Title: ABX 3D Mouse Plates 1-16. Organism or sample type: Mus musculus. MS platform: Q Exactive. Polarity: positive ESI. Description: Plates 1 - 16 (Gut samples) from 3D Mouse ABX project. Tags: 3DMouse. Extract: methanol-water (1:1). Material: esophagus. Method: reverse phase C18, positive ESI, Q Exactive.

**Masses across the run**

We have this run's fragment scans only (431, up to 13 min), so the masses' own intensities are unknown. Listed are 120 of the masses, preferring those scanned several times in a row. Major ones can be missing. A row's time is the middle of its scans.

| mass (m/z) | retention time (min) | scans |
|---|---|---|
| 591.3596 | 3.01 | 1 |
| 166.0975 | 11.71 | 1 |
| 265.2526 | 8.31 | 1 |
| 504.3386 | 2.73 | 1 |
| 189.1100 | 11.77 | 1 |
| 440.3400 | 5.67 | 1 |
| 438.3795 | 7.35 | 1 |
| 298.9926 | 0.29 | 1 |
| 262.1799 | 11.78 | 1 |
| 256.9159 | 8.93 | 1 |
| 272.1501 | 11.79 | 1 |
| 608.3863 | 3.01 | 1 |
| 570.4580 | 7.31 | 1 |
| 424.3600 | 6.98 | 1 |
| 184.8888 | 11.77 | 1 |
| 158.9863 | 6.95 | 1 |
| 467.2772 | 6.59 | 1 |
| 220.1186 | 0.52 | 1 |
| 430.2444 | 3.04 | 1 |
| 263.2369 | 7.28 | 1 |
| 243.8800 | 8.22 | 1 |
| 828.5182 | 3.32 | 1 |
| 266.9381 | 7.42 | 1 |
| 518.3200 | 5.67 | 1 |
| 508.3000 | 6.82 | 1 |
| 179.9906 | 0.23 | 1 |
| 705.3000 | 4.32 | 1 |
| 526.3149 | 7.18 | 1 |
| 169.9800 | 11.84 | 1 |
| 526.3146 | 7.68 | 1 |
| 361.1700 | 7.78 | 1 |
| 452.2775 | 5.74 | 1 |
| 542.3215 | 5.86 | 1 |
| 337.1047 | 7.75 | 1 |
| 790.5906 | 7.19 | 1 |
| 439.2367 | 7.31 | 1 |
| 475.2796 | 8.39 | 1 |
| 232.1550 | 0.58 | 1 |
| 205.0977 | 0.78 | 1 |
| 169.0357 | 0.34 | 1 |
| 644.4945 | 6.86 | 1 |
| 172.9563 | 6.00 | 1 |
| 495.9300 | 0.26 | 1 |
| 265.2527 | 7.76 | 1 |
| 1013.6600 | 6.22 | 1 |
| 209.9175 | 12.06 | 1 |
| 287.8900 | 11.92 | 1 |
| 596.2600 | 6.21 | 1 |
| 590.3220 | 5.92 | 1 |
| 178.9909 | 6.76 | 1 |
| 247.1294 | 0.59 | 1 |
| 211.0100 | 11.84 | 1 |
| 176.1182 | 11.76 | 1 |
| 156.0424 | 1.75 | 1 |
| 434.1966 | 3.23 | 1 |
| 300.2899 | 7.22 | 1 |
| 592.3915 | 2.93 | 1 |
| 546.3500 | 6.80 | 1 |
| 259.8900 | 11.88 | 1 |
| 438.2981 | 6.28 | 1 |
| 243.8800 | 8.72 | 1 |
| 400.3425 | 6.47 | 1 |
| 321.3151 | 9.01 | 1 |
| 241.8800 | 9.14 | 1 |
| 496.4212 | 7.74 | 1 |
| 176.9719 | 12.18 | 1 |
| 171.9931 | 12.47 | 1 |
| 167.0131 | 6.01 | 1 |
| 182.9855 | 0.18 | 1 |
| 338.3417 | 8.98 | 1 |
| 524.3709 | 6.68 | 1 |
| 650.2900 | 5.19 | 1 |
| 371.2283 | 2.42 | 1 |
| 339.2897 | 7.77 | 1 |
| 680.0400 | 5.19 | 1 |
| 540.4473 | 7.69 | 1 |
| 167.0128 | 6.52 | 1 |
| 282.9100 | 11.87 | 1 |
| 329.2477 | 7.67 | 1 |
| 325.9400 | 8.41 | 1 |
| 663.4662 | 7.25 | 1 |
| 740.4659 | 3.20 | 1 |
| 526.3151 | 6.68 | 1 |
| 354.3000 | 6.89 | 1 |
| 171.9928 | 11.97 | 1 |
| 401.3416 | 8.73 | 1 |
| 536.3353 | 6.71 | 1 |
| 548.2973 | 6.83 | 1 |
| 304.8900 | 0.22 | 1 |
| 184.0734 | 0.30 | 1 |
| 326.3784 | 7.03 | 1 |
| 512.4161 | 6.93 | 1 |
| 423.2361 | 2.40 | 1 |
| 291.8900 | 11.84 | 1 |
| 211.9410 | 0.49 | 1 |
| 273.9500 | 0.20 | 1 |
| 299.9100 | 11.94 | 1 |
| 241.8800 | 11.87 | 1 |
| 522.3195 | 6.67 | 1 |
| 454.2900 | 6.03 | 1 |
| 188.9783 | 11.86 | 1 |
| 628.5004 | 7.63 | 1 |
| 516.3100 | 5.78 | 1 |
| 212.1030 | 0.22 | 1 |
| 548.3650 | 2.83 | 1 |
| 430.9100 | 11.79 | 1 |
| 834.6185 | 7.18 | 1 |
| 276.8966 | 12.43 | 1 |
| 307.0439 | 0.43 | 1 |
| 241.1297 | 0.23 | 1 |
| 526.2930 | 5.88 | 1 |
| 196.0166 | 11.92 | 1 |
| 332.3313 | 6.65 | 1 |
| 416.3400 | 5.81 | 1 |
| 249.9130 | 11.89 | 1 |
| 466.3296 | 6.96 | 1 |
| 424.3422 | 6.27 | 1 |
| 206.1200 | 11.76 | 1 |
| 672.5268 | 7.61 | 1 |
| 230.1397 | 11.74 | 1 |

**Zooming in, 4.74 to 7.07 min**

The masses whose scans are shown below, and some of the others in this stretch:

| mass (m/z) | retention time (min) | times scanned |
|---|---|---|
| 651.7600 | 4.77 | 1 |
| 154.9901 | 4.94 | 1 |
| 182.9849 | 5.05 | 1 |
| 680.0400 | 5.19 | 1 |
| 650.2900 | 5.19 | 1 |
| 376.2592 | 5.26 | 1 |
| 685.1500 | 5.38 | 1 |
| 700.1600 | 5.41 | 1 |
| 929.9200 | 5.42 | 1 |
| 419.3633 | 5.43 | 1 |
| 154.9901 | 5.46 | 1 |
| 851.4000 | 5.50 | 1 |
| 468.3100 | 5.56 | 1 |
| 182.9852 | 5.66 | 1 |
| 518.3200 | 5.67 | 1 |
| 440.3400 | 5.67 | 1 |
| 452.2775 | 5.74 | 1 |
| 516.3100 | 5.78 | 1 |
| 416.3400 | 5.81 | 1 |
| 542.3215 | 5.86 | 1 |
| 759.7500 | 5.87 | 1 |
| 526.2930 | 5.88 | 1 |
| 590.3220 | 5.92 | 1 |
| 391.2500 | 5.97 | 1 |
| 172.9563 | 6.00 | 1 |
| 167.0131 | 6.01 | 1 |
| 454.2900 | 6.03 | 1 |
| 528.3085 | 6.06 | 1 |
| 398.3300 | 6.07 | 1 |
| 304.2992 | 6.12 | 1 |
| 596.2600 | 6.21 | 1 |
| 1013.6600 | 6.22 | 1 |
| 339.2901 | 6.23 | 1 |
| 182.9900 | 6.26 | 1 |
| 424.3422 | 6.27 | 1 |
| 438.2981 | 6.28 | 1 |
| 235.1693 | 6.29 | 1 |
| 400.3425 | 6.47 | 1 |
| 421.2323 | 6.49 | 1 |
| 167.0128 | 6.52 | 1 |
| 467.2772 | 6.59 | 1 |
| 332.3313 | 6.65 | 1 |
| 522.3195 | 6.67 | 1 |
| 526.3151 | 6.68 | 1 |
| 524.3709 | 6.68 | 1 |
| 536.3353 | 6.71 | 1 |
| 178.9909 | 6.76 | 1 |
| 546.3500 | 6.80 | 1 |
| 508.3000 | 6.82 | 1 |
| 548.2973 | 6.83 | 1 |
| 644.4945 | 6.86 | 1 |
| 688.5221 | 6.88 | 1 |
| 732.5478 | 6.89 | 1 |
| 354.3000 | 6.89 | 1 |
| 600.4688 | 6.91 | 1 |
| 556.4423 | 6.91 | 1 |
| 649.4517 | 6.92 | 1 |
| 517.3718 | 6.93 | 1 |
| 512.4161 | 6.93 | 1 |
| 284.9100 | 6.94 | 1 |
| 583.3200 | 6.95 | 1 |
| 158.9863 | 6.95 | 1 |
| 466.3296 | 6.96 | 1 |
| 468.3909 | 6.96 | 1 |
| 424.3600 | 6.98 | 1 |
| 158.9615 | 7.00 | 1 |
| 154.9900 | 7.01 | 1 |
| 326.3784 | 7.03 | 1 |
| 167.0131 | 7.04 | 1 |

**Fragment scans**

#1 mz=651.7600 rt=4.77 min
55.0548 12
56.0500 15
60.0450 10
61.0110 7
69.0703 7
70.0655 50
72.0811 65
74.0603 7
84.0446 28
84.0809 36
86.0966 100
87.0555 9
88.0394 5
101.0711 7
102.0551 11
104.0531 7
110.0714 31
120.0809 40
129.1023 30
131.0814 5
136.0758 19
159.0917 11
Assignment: Fragments with one fitting formula: 120.0809 C8H10N+, 86.0966 C5H12N+, 84.0809 C5H10N+, 72.0811 C4H10N+, 70.0655 C4H8N+. Often a marker: 120.0809 (phenylalanine immonium), 86.0966 (leucine or isoleucine immonium), 84.0809 (lysine or pipecolate immonium); isomers are possible. No formula scored well. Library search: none.

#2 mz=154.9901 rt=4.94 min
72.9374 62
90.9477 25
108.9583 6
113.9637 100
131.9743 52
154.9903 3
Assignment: Reads as inorganic or metal-containing ion.

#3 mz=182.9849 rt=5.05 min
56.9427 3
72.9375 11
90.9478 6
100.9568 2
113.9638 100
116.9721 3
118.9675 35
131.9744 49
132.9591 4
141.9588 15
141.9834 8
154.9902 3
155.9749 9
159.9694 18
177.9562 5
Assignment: Reads as inorganic or metal-containing ion.

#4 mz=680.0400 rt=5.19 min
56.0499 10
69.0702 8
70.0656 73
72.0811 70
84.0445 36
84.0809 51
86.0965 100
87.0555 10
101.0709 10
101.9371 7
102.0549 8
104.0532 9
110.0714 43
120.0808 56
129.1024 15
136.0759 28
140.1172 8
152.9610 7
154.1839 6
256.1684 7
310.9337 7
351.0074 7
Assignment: Fragments with one fitting formula: 120.0808 C8H10N+, 86.0965 C5H12N+, 84.0809 C5H10N+, 72.0811 C4H10N+, 70.0656 C4H8N+. Often a marker: 120.0808 (phenylalanine immonium), 86.0965 (leucine or isoleucine immonium), 84.0809 (lysine or pipecolate immonium); isomers are possible. No formula scored well. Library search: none.

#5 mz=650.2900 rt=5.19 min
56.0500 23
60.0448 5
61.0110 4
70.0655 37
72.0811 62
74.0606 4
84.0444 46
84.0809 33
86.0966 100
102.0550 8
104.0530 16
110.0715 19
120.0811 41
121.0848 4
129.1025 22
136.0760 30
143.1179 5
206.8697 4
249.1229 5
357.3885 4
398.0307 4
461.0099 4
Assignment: Fragments with one fitting formula: 120.0811 C8H10N+, 86.0966 C5H12N+, 84.0444 C4H6NO+, 72.0811 C4H10N+, 70.0655 C4H8N+. Often a marker: 120.0811 (phenylalanine immonium), 86.0966 (leucine or isoleucine immonium), 84.0444 (glutamate or glutamine fragment); isomers are possible. Formula candidates: C35H44N3O7S+ 0.09. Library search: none.

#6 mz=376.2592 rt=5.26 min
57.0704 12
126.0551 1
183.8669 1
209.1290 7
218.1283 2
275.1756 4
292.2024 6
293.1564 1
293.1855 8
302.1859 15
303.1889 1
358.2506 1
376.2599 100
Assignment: Likely CC(C)(C)C(=O)Nc1cc(NC(=O)C(C)(C)C)cc(NC(=O)C(C)(C)C)c1 (C21H33N3O3, [M+H]+).
Chance of each structure for C21H33N3O3 [M+H]+: CC(C)(C)C(=O)Nc1cc(NC(=O)C(C)(C)C)cc(NC(=O)C(C)(C)C)c1, p=0.76; something else, p=0.24

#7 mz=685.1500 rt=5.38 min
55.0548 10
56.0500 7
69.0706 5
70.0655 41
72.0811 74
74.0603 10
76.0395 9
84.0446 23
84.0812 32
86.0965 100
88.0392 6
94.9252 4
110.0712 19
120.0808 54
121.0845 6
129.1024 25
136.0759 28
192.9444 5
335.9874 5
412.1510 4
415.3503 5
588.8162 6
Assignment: Fragments with one fitting formula: 120.0808 C8H10N+, 86.0965 C5H12N+, 84.0812 C5H10N+, 72.0811 C4H10N+, 70.0655 C4H8N+. Often a marker: 120.0808 (phenylalanine immonium), 86.0965 (leucine or isoleucine immonium), 84.0812 (lysine or pipecolate immonium); isomers are possible. No formula scored well. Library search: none.

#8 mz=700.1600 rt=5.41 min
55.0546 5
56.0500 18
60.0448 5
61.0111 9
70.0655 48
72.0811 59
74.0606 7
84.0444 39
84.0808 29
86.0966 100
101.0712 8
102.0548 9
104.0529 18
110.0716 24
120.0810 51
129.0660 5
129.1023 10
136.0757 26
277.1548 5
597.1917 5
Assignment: Fragments with one fitting formula: 120.0810 C8H10N+, 86.0966 C5H12N+, 84.0444 C4H6NO+, 72.0811 C4H10N+, 70.0655 C4H8N+. Often a marker: 120.0810 (phenylalanine immonium), 86.0966 (leucine or isoleucine immonium), 84.0444 (glutamate or glutamine fragment); isomers are possible. No formula scored well. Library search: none.

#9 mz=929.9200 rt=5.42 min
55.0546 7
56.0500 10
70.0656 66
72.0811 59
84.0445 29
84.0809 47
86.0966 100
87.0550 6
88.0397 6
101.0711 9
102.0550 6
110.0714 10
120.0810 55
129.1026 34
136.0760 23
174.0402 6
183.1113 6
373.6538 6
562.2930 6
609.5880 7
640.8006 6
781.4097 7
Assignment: Fragments with one fitting formula: 120.0810 C8H10N+, 86.0966 C5H12N+, 84.0809 C5H10N+, 72.0811 C4H10N+, 70.0656 C4H8N+. Often a marker: 120.0810 (phenylalanine immonium), 86.0966 (leucine or isoleucine immonium), 84.0809 (lysine or pipecolate immonium); isomers are possible. No formula scored well. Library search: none.

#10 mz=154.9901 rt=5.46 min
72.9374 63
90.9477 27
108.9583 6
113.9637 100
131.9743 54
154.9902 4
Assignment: Reads as inorganic or metal-containing ion.

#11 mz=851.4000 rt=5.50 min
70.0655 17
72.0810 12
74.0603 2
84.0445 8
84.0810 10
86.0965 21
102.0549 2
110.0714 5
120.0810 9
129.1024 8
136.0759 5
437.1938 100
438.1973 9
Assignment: Fragments with one fitting formula: 120.0810 C8H10N+, 86.0965 C5H12N+, 84.0810 C5H10N+, 72.0810 C4H10N+, 70.0655 C4H8N+. Often a marker: 86.0965 (leucine or isoleucine immonium), 70.0655 (proline immonium); isomers are possible. No formula scored well. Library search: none.

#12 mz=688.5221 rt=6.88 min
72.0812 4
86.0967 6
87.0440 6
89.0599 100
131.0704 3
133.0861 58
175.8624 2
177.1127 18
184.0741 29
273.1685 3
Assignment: [M+NH4]+ of C34H70O12; a weak lead is CCCCCCCCCCCCOCCOCCOCCOCCOCCOCCOCCOCCOCCOCCOCCO or something close to it.

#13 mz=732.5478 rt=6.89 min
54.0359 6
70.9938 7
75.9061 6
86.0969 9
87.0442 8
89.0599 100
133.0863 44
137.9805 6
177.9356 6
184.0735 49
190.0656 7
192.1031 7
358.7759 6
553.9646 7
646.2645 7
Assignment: Fragments with one fitting formula: 133.0863 C6H13O3+, 89.0599 C4H9O2+, 87.0442 C4H7O2+, 86.0969 C5H12N+. Often a marker: 133.0863 (polyethylene glycol unit), 89.0599 (polyethylene glycol unit); isomers are possible. No formula scored well. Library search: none.

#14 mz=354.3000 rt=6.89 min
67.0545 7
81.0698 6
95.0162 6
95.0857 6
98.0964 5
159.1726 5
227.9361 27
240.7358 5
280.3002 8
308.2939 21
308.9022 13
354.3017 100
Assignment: Losses from the precursor: CH2O2 to 308.2939, C2H2O3 to 280.3002. Composition C21H40NO3+; not identified further.

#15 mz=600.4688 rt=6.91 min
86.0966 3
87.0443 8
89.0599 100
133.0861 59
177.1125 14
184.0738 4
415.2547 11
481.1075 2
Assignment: [M+NH4]+ of C30H62O10; probably Polidocanol, CCCCCCCCCCCCOCCOCCOCCOCCOCCOCCOCCOCCOCCO or a near isomer.

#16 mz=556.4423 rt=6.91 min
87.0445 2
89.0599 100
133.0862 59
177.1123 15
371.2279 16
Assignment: [M+NH4]+ of C28H58O9; probably Octaethylene glycol monododecyl ether, CCCCCCCCCCCCOCCOCCOCCOCCOCCOCCOCCOCCO or a near isomer.

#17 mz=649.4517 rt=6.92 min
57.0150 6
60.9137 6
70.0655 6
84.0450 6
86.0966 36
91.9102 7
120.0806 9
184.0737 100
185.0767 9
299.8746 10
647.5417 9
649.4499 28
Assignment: Fragments with one fitting formula: 120.0806 C8H10N+, 86.0966 C5H12N+, 84.0450 C4H6NO+, 70.0655 C4H8N+. No formula scored well. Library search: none.

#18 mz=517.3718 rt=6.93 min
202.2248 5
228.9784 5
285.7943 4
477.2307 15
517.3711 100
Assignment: Composition C26H54NaO8+; not identified further. This ion alone may not settle the call.

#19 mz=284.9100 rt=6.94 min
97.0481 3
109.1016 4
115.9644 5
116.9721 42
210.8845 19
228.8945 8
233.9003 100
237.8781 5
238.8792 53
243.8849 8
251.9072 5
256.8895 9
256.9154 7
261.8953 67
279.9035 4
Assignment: Reads as inorganic or metal-containing ion.

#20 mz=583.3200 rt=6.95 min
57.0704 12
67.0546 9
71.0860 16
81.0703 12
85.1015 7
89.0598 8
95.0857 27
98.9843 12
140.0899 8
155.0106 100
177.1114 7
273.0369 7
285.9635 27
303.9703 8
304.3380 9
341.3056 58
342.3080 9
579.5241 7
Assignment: Fragments with one fitting formula: 95.0857 C7H11+, 81.0703 C6H9+, 71.0860 C5H11+, 67.0546 C5H7+, 57.0704 C4H9+. No formula scored well. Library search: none.

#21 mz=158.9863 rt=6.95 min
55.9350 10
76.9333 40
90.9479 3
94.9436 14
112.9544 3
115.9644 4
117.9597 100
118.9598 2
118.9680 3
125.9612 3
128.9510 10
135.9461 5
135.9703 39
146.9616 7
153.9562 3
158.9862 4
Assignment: Reads as inorganic or metal-containing ion.

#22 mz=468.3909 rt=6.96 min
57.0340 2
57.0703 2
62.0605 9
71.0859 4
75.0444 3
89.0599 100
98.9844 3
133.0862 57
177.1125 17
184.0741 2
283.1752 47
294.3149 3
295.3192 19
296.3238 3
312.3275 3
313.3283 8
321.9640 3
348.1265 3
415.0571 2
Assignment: Ion C24H54NO7+, likely [M+NH4]+ of C24H50O7; structure open. Class: Organooxygen compounds.
Chance of each structure for C24H50O7 [M+NH4]+: Hexaethylene glycol monododecyl ether, CCCCCCCCCCCCOCCOCCOCCOCCOCCOCCO, p=0.15; CCCCCCCCCCC(C)OCCOCCOCCOCCOCCOCCO (in silico), p=0.05; CCCCCCCC(CCCC)OCCOCCOCCOCCOCCOCCO, p=0.04; something else, p=0.76

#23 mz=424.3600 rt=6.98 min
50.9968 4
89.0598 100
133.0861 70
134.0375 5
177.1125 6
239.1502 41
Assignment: Fragments with one fitting formula: 133.0861 C6H13O3+, 89.0598 C4H9O2+. Often a marker: 133.0861 (polyethylene glycol unit), 89.0598 (polyethylene glycol unit); isomers are possible. No formula scored well. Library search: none.

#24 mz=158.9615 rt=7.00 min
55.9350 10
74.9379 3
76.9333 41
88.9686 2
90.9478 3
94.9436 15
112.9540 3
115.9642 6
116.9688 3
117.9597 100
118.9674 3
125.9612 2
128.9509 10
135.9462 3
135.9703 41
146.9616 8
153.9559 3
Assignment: Reads as salt cluster ion.

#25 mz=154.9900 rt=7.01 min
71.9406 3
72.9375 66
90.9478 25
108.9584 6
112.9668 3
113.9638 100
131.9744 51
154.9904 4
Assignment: Reads as inorganic or metal-containing ion.

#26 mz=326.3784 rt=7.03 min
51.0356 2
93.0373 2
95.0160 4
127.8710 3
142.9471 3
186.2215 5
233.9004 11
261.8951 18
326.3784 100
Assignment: Best ion formula, uncertain: C22H48N+.

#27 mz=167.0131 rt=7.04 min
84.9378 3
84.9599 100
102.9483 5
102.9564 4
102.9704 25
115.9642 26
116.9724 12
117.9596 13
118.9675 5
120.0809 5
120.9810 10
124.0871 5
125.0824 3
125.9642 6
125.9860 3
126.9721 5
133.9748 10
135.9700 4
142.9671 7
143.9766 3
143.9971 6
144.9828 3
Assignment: Reads as inorganic or metal-containing ion.

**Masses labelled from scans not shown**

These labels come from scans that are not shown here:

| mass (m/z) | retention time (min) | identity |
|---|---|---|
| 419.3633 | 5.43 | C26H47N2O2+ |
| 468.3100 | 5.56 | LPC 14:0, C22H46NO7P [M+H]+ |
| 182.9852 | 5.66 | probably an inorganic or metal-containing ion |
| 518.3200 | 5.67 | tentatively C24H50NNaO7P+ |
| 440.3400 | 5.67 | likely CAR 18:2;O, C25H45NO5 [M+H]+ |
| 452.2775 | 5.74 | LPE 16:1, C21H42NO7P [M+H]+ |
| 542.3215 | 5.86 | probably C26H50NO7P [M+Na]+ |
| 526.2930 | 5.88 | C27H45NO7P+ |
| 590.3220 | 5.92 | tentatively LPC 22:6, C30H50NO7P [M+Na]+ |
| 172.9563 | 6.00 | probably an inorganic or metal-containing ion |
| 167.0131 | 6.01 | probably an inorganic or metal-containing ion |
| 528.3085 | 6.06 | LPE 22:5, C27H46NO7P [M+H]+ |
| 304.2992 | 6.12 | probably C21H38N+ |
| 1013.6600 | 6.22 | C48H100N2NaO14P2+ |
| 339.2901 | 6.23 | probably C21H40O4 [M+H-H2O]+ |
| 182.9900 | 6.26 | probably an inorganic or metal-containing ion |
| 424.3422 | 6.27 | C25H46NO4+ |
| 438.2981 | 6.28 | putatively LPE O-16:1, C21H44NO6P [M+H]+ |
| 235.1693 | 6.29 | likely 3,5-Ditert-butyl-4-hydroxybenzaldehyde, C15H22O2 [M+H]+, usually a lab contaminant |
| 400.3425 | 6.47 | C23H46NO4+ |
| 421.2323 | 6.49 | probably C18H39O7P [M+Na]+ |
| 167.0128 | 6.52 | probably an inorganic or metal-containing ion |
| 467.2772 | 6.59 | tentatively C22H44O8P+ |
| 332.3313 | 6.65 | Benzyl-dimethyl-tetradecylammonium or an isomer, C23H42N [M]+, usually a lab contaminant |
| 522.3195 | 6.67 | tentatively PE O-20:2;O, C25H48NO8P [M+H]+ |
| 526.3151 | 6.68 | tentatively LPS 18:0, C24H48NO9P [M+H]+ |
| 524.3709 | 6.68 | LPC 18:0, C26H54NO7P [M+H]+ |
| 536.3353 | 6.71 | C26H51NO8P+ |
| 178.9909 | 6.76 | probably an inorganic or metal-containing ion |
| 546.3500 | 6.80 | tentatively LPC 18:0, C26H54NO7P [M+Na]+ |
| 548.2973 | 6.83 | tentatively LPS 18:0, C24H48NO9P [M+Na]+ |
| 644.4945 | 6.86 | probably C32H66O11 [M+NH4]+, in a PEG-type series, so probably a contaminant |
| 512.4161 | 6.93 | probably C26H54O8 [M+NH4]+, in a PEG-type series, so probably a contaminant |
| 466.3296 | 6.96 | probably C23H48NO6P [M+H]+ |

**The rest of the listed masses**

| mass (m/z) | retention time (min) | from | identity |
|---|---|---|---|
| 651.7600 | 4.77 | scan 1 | no label |
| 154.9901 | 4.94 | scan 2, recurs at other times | probably an inorganic or metal-containing ion (perhaps background, or a peak's tail) |
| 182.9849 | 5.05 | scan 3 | probably an inorganic or metal-containing ion |
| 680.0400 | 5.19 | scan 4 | no label |
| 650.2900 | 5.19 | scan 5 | no label |
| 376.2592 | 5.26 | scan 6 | likely CC(C)(C)C(=O)Nc1cc(NC(=O)C(C)(C)C)cc(NC(=O)C(C)(C)C)c1, C21H33N3O3 [M+H]+, usually a lab contaminant |
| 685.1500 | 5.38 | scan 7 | no label |
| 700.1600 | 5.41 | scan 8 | no label |
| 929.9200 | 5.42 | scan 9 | no label |
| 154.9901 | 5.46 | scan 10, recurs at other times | probably an inorganic or metal-containing ion (perhaps background, or a peak's tail) |
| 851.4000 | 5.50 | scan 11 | no label |
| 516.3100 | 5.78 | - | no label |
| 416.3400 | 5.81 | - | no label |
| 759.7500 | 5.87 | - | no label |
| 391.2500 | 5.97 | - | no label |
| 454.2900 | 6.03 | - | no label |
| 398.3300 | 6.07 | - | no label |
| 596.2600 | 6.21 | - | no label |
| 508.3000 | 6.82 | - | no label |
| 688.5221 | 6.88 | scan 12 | tentatively CCCCCCCCCCCCOCCOCCOCCOCCOCCOCCOCCOCCOCCOCCOCCO or an isomer, C34H70O12 [M+NH4]+, usually a lab contaminant |
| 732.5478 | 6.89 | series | probably a PEG-type polymer or detergent, one of a series 44.026 Da apart in neutral mass |
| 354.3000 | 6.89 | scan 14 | probably C21H40NO3+ |
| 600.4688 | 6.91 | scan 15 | likely Polidocanol or an isomer, C30H62O10 [M+NH4]+, usually a lab contaminant |
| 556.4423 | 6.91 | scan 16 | likely Octaethylene glycol monododecyl ether or an isomer, C28H58O9 [M+NH4]+, usually a lab contaminant |
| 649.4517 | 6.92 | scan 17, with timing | probably [M+Na]+ of the molecule that gives 644.4945 (C32H66O11), in a PEG-type series, so probably a contaminant |
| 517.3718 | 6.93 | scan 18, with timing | probably [M+Na]+ of the molecule that gives 512.4161 (C26H54O8), in a PEG-type series, so probably a contaminant |
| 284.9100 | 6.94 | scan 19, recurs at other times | probably an inorganic or metal-containing ion (perhaps background, or a peak's tail) |
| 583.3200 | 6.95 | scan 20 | no label |
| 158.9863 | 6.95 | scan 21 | probably an inorganic or metal-containing ion |
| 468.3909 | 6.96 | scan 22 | probably C24H50O7 [M+NH4]+, in a PEG-type series, so probably a contaminant |
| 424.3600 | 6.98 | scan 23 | no label |
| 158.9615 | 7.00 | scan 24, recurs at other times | probably a salt cluster ion (perhaps background, or a peak's tail) |
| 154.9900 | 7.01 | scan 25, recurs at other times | probably an inorganic or metal-containing ion (perhaps background, or a peak's tail) |
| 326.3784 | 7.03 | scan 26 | tentatively C22H48N+ |
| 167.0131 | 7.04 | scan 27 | probably an inorganic or metal-containing ion |

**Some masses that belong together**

- At 6.86 min, 2 masses probably come from one molecule, C32H66O11, in a PEG-type series, so probably a contaminant: 644.4945 [M+NH4]+ and 649.4517 [M+Na]+.
- At 6.93 min, 2 masses probably come from one molecule, C26H54O8, in a PEG-type series, so probably a contaminant: 512.4161 [M+NH4]+ and 517.3718 [M+Na]+.